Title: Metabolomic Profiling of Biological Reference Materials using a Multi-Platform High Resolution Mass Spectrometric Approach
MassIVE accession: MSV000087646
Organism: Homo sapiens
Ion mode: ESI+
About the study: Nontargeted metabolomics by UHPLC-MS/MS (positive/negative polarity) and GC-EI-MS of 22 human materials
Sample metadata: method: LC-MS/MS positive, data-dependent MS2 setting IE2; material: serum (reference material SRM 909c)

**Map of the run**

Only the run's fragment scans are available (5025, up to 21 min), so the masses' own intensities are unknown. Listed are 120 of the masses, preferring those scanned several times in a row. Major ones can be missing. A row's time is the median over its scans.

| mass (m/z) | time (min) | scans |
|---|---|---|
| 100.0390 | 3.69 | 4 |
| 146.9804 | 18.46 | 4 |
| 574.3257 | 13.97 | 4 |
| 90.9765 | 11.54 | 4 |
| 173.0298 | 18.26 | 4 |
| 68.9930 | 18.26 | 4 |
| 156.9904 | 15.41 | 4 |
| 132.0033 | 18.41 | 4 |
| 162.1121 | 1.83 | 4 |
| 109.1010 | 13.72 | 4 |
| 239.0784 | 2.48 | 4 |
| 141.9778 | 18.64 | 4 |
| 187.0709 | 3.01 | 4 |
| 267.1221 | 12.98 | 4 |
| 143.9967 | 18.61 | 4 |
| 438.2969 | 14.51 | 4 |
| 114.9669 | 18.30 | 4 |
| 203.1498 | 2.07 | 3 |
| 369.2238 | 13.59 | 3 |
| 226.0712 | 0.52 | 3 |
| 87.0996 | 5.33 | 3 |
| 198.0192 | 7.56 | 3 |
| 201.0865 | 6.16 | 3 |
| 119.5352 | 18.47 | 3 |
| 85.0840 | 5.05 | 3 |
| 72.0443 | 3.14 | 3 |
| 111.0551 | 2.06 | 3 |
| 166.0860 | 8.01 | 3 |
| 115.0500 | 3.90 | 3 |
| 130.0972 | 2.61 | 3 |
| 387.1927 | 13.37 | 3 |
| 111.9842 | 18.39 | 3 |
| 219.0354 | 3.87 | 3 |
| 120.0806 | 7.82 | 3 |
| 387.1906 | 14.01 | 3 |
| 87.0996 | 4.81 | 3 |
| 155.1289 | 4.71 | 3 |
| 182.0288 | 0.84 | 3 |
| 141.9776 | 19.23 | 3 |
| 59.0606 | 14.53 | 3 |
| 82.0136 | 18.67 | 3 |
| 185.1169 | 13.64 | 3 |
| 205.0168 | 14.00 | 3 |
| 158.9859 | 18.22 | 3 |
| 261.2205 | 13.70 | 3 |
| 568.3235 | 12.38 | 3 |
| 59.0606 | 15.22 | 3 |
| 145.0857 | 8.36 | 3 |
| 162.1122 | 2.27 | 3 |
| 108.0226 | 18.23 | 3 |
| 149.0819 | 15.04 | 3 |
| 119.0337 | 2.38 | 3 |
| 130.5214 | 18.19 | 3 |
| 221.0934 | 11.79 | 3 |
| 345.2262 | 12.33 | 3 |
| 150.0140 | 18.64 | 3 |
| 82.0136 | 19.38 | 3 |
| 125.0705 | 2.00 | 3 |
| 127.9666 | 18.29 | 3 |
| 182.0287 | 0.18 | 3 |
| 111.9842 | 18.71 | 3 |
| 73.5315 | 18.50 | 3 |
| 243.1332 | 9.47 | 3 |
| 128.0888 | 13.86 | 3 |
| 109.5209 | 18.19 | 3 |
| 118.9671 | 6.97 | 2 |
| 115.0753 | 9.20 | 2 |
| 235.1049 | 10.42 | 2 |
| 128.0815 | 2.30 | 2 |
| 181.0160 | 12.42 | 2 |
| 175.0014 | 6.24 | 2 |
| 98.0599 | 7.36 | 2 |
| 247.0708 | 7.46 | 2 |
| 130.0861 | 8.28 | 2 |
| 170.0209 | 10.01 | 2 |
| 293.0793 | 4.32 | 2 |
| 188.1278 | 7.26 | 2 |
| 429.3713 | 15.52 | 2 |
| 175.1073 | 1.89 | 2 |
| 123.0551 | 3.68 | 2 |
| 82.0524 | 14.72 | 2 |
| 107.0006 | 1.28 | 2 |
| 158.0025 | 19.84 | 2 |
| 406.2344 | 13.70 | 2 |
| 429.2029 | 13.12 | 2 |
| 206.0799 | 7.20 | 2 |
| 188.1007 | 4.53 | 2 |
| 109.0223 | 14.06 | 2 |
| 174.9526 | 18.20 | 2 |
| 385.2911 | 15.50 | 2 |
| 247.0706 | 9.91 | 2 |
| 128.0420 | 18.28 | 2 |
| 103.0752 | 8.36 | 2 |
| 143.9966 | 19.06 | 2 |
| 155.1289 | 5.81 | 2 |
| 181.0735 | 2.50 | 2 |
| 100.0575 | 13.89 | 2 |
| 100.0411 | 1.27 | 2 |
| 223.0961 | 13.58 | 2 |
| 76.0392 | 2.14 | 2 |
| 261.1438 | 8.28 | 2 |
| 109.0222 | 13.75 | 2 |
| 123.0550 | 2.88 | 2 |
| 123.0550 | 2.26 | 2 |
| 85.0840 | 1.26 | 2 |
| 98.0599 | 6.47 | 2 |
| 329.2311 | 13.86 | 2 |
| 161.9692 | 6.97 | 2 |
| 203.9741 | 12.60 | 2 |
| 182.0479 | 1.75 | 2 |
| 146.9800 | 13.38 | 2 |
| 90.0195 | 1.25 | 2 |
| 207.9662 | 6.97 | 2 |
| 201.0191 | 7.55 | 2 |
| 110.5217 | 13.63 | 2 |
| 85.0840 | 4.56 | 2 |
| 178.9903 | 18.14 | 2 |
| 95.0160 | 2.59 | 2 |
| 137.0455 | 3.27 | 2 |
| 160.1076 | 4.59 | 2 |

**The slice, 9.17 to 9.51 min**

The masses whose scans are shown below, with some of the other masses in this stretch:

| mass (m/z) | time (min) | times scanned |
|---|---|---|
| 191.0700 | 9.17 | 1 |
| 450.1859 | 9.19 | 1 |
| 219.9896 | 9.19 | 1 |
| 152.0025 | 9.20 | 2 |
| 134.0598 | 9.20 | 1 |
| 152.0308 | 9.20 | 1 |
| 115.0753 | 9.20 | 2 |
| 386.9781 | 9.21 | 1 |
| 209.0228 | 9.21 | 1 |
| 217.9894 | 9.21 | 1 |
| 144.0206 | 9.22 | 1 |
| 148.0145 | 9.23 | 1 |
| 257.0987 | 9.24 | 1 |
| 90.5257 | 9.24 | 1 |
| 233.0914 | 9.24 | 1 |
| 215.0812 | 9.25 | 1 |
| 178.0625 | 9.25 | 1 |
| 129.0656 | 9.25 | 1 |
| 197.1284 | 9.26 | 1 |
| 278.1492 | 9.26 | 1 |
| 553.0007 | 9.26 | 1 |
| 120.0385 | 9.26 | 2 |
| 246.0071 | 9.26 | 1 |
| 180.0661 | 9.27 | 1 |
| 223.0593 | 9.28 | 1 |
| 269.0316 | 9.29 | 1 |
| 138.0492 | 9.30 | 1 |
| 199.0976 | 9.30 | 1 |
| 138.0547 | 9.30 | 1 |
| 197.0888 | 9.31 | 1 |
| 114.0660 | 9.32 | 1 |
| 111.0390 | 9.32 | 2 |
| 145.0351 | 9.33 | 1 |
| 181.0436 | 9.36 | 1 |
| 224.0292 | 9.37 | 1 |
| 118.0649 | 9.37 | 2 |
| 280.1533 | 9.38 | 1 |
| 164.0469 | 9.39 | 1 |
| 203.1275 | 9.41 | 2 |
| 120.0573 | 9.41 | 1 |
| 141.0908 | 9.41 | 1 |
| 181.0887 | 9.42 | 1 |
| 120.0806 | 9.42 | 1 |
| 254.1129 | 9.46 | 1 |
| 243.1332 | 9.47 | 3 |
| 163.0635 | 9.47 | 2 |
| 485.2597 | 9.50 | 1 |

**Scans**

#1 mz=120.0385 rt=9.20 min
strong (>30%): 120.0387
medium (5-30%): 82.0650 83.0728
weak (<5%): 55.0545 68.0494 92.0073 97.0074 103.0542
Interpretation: Losses from the precursor: C2H4 to 92.0073.

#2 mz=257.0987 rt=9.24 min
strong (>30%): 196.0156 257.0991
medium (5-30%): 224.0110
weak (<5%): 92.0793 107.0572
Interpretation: Best ion formula, uncertain: C10H18NaO6+. Another ion of the same compound would help confirm this.

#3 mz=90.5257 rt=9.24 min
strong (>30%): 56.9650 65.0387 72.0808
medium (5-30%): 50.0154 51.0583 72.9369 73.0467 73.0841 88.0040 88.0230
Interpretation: No confident match or formula.

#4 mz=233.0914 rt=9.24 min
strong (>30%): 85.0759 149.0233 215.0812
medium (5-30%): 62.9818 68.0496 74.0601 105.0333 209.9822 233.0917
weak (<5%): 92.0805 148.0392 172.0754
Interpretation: C12H13N2O3+; most likely C12H12N2O3 as [M+H]+. No structure assigned.
Candidates for C12H12N2O3 [M+H]+, with the chance of each:
- 0.22 nalidixic acid, CCn1cc(C(=O)O)c(=O)c2ccc(C)nc21
- 0.78 something else
Peak assignments:
- m/z 68.0496 C4H6N+
- m/z 74.0601 C3H8NO+
- m/z 85.0759 C4H9N2+
- m/z 105.0333 C7H5O+
- m/z 148.0392 C8H6NO2+ (loss of C4H7NO)
- m/z 149.0233 C8H5O3+ (loss of C4H8N2)
- m/z 172.0754 C11H10NO+ (loss of CH3NO2)
- m/z 215.0812 C12H11N2O2+ (loss of H2O)
- m/z 233.0917 C12H13N2O3+ (precursor)

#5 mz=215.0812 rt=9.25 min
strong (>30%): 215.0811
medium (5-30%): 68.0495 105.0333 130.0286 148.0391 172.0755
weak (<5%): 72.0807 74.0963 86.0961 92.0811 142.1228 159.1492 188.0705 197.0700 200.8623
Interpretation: Comes out with scan 4, and together they fit one molecule, C12H12N2O3, as [M+H]+ there and [M+H-H2O]+ here. So this ion is probably C12H11N2O2+.
Peak assignments:
- m/z 68.0495 C4H6N+
- m/z 105.0333 C7H5O+
- m/z 148.0391 C8H6NO2+ (loss of C4H5N)
- m/z 172.0755 C11H10NO+ (loss of HNCO)
- m/z 188.0705 C11H10NO2+ (loss of HCN)
- m/z 197.0700 C12H9N2O+ (loss of H2O)
- m/z 215.0811 C12H11N2O2+ (precursor)

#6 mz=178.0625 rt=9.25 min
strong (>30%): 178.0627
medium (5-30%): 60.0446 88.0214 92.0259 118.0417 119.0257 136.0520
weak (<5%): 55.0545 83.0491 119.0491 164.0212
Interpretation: Ranked ion formulas (unconfirmed): C6H13NO3P+ 0.09. Losses from the precursor: C2H2O to 136.0520, C2H4O2 to 118.0417. Small ions: 83.0491 C5H7O+, 60.0446 C2H6NO+.

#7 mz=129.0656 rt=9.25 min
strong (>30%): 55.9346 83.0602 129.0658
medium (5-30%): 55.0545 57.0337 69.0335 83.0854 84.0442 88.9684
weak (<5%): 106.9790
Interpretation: Best ion formula, uncertain: C5H9N2O2+. Class: Carboxylic acids and derivatives. May be an in-source fragment.
Peak assignments:
- m/z 55.0545 C4H7+ (loss of CH2N2O2)
- m/z 57.0337 C3H5O+ (loss of C2H4N2O)
- m/z 69.0335 C4H5O+ (loss of CH4N2O)
- m/z 83.0602 C4H7N2+ (loss of CH2O2)
- m/z 84.0442 C4H6NO+ (loss of CH3NO)
- m/z 129.0658 C5H9N2O2+ (precursor)

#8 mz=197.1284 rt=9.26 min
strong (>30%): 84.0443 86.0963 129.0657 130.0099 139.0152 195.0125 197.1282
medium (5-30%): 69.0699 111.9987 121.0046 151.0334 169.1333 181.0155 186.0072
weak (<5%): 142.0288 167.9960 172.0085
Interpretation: Composition C10H17N2O2+; not identified further. Class: Carboxylic acids and derivatives. May be an in-source fragment.
Peak assignments:
- m/z 69.0699 C5H9+
- m/z 84.0443 C4H6NO+
- m/z 86.0963 C5H12N+
- m/z 129.0657 C5H9N2O2+ (loss of C5H8)
- m/z 169.1333 C9H17N2O+ (loss of CO)
- m/z 197.1282 C10H17N2O2+ (precursor)

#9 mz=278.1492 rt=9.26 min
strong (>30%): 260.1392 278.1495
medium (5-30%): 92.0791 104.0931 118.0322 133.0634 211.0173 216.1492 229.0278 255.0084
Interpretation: Best ion formula, uncertain: C14H20N3O3+.
Peak assignments:
- m/z 133.0634 C7H7N3+•
- m/z 216.1492 C13H18N3+ (loss of CH2O3)
- m/z 260.1392 C14H18N3O2+ (loss of H2O)
- m/z 278.1495 C14H20N3O3+ (precursor)

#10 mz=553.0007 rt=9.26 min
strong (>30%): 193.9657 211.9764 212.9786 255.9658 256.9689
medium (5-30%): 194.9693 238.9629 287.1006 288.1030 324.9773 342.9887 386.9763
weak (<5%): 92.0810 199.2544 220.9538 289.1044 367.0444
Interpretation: Reads as inorganic or metal-containing ion.

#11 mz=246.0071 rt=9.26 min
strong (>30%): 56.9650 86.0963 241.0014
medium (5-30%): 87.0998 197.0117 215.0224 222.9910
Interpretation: Likely calcium adduct ion: CaC10H8NO4+.

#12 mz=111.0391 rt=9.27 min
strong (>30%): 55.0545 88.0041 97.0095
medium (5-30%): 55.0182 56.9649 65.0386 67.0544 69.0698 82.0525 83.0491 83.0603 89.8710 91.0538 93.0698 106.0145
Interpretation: No confident match or formula.

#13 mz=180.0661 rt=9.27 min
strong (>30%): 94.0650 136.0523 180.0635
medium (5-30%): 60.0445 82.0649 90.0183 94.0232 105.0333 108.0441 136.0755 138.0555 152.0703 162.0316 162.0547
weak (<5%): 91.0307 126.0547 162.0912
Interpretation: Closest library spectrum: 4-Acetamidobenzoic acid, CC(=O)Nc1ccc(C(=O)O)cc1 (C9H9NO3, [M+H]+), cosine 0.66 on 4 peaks; too weak to name it. Losses from the precursor: H2O to 162.0547, C2H2O to 138.0555, CO2 to 136.0755, C3H2O3 to 94.0650. Small ions: 152.0703 C8H10NO2+, 136.0755 C8H10NO+, 108.0441 C6H6NO+, 94.0650 C6H8N+, 82.0649 C5H8N+, 60.0445 C2H6NO+.

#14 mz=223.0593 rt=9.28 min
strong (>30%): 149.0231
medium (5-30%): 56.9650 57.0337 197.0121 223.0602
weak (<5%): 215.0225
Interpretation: Best ion formula, uncertain: C11H11O5+.
Peak assignments:
- m/z 57.0337 C3H5O+
- m/z 149.0231 C8H5O3+ (loss of C3H6O2)
- m/z 223.0602 C11H11O5+ (precursor)

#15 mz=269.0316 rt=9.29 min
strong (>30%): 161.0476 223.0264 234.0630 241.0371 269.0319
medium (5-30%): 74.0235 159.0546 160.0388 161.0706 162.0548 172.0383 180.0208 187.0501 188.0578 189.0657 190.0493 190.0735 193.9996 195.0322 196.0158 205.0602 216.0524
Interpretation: Composition C11H10ClN2O4+; not identified further.
Peak assignments:
- m/z 74.0235 C2H4NO2+
- m/z 159.0546 C9H7N2O+
- m/z 160.0388 C9H6NO2+
- m/z 161.0706 C9H9N2O+
- m/z 162.0548 C9H8NO2+
- m/z 172.0383 C10H6NO2+ (loss of CH4ClNO2)
- m/z 180.0208 C9H7ClNO+ (loss of C2H3NO3)
- m/z 187.0501 C10H7N2O2+ (loss of CH3ClO2)
- m/z 188.0578 C10H8N2O2+•
- m/z 189.0657 C10H9N2O2+ (loss of CHClO2)
- m/z 190.0493 C10H8NO3+ (loss of CH2ClNO)
- m/z 190.0735 C10H10N2O2+•
- m/z 193.9996 C9H5ClNO2+ (loss of C2H5NO2)
- m/z 195.0322 C9H8ClN2O+ (loss of C2H2O3)
- m/z 196.0158 C9H7ClNO2+ (loss of C2H3NO2)
- m/z 205.0602 C10H9N2O3+ (loss of CHClO)
- m/z 216.0524 C11H8N2O3+•
- m/z 223.0264 C10H8ClN2O2+ (loss of CH2O2)
- m/z 234.0630 C11H10N2O4+•
- m/z 241.0371 C10H10ClN2O3+ (loss of CO)
- m/z 269.0319 C11H10ClN2O4+ (precursor)

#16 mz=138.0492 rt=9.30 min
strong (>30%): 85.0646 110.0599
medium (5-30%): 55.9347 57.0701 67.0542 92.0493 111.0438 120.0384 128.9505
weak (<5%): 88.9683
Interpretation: Small ions: 67.0542 C5H7+.

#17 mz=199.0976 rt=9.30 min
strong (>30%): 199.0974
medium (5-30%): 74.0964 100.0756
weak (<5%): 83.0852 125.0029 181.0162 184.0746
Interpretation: Unassigned.

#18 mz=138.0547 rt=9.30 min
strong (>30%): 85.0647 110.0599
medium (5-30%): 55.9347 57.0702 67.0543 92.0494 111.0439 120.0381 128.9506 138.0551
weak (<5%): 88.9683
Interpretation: Composition C7H8NO2+; not identified further.
Peak assignments:
- m/z 67.0543 C5H7+ (loss of C2HNO2)
- m/z 92.0494 C6H6N+ (loss of CH2O2)
- m/z 110.0599 C6H8NO+ (loss of CO)
- m/z 111.0439 C6H7O2+ (loss of HCN)
- m/z 138.0551 C7H8NO2+ (precursor)

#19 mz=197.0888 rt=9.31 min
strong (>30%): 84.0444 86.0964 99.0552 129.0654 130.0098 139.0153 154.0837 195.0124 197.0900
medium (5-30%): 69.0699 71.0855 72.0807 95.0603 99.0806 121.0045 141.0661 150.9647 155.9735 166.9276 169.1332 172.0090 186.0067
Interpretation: C7H14N2NaO3+; most likely C7H14N2O3 as [M+Na]+. No structure assigned. Class: Carboxylic acids and derivatives. Another ion of the same compound would help confirm this.
Peak assignments:
- m/z 69.0699 C5H9+
- m/z 71.0855 C5H11+
- m/z 72.0807 C4H10N+
- m/z 84.0444 C4H6NO+
- m/z 86.0964 C5H12N+
- m/z 95.0603 C5H7N2+
- m/z 99.0552 C4H7N2O+ (loss of C3H7NaO2)
- m/z 99.0806 C6H11O+ (loss of CH3N2NaO2)
- m/z 129.0654 C5H9N2O2+ (loss of C2H5NaO)
- m/z 141.0661 C6H9N2O2+
- m/z 154.0837 C6H13NNaO2+ (loss of HNCO)
- m/z 197.0900 C7H14N2NaO3+ (precursor)

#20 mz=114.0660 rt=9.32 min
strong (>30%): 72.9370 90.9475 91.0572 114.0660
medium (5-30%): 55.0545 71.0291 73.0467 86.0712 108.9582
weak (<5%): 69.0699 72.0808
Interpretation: Best ion formula, uncertain: C4H8N3O+. May be an in-source fragment. Some main peaks are unassigned, so the spectrum may be mixed.

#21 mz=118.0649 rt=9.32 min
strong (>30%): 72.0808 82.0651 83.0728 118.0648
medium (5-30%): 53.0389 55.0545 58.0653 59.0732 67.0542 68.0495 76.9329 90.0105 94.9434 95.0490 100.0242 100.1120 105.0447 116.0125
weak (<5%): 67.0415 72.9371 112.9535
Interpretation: Composition C8H8N+; not identified further.

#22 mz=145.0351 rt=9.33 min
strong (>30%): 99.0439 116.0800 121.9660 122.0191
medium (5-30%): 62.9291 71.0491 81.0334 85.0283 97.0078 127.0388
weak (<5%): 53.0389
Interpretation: Small ions: 99.0439 C5H7O2+, 85.0283 C4H5O2+, 71.0491 C4H7O+.

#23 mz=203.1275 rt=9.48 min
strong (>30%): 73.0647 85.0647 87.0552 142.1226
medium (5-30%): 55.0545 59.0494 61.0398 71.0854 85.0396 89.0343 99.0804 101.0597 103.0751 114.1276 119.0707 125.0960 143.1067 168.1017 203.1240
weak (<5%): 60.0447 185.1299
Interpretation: Composition C10H19O4+; not identified further.
Peak assignments:
- m/z 55.0545 C4H7+
- m/z 59.0494 C3H7O+
- m/z 71.0854 C5H11+
- m/z 73.0647 C4H9O+
- m/z 85.0647 C5H9O+
- m/z 99.0804 C6H11O+
- m/z 101.0597 C5H9O2+
- m/z 103.0751 C5H11O2+
- m/z 119.0707 C5H11O3+ (loss of C5H8O)
- m/z 125.0960 C8H13O+ (loss of C2H6O3)
- m/z 143.1067 C8H15O2+ (loss of C2H4O2)

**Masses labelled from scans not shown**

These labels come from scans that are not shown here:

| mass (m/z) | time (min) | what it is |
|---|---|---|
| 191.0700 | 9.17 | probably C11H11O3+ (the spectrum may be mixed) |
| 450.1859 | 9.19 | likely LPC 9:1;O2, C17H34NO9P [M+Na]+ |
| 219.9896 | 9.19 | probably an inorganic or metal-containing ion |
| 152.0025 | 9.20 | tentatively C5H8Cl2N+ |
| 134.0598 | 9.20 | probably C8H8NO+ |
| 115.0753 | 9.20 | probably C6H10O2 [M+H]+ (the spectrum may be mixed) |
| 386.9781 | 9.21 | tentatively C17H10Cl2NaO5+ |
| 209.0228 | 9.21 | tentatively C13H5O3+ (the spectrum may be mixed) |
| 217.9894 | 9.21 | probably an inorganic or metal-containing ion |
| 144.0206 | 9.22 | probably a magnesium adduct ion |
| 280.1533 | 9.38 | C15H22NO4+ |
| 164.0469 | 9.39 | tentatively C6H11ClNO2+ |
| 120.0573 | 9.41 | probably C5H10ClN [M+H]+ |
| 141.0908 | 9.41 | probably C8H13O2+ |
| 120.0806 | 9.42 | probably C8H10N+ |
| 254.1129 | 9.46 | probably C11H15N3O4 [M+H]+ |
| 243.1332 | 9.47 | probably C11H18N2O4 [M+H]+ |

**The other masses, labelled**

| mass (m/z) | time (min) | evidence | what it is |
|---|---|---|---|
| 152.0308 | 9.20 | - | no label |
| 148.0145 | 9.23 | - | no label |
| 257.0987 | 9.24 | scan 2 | tentatively C10H18NaO6+ |
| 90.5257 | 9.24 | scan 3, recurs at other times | no label (perhaps background, or a peak's tail) |
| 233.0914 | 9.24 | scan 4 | probably C12H12N2O3 [M+H]+ |
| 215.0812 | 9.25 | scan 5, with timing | probably [M+H-H2O]+ of the molecule that gives 233.0914 (C12H12N2O3) |
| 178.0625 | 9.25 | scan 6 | no label |
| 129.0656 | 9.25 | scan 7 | tentatively C5H9N2O2+ |
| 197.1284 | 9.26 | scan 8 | C10H17N2O2+ |
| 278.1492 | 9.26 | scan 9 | tentatively C14H20N3O3+ |
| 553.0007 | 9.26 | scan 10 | probably an inorganic or metal-containing ion |
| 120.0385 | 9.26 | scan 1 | no label |
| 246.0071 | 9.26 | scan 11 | probably a calcium adduct ion |
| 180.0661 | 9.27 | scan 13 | no label |
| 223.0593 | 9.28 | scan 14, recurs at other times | tentatively C11H11O5+ (perhaps background, or a peak's tail) |
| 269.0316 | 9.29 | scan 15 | C11H10ClN2O4+ |
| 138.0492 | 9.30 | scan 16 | no label |
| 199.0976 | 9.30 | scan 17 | no label |
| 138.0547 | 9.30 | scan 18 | C7H8NO2+ |
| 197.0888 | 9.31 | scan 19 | probably C7H14N2O3 [M+Na]+ |
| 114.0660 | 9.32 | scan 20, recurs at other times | tentatively C4H8N3O+ (the spectrum may be mixed) (perhaps background, or a peak's tail) |
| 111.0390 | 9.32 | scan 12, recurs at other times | no label (perhaps background, or a peak's tail) |
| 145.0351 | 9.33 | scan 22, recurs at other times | no label (perhaps background, or a peak's tail) |
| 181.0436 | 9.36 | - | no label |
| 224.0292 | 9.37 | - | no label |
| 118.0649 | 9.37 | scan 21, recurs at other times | probably C8H8N+ (perhaps background, or a peak's tail) |
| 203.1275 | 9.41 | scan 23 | C10H19O4+ |
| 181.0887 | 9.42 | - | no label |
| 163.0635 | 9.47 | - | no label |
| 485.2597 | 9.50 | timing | probably [2M+H]+ of the molecule that gives 243.1332 (C11H18N2O4) |

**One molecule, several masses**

- At 9.24 min, 2 masses probably come from one molecule, C12H12N2O3: 233.0914 [M+H]+ and 215.0812 [M+H-H2O]+.
- At 9.47 min, 2 masses probably come from one molecule, C11H18N2O4: 243.1332 [M+H]+ and 485.2597 [2M+H]+.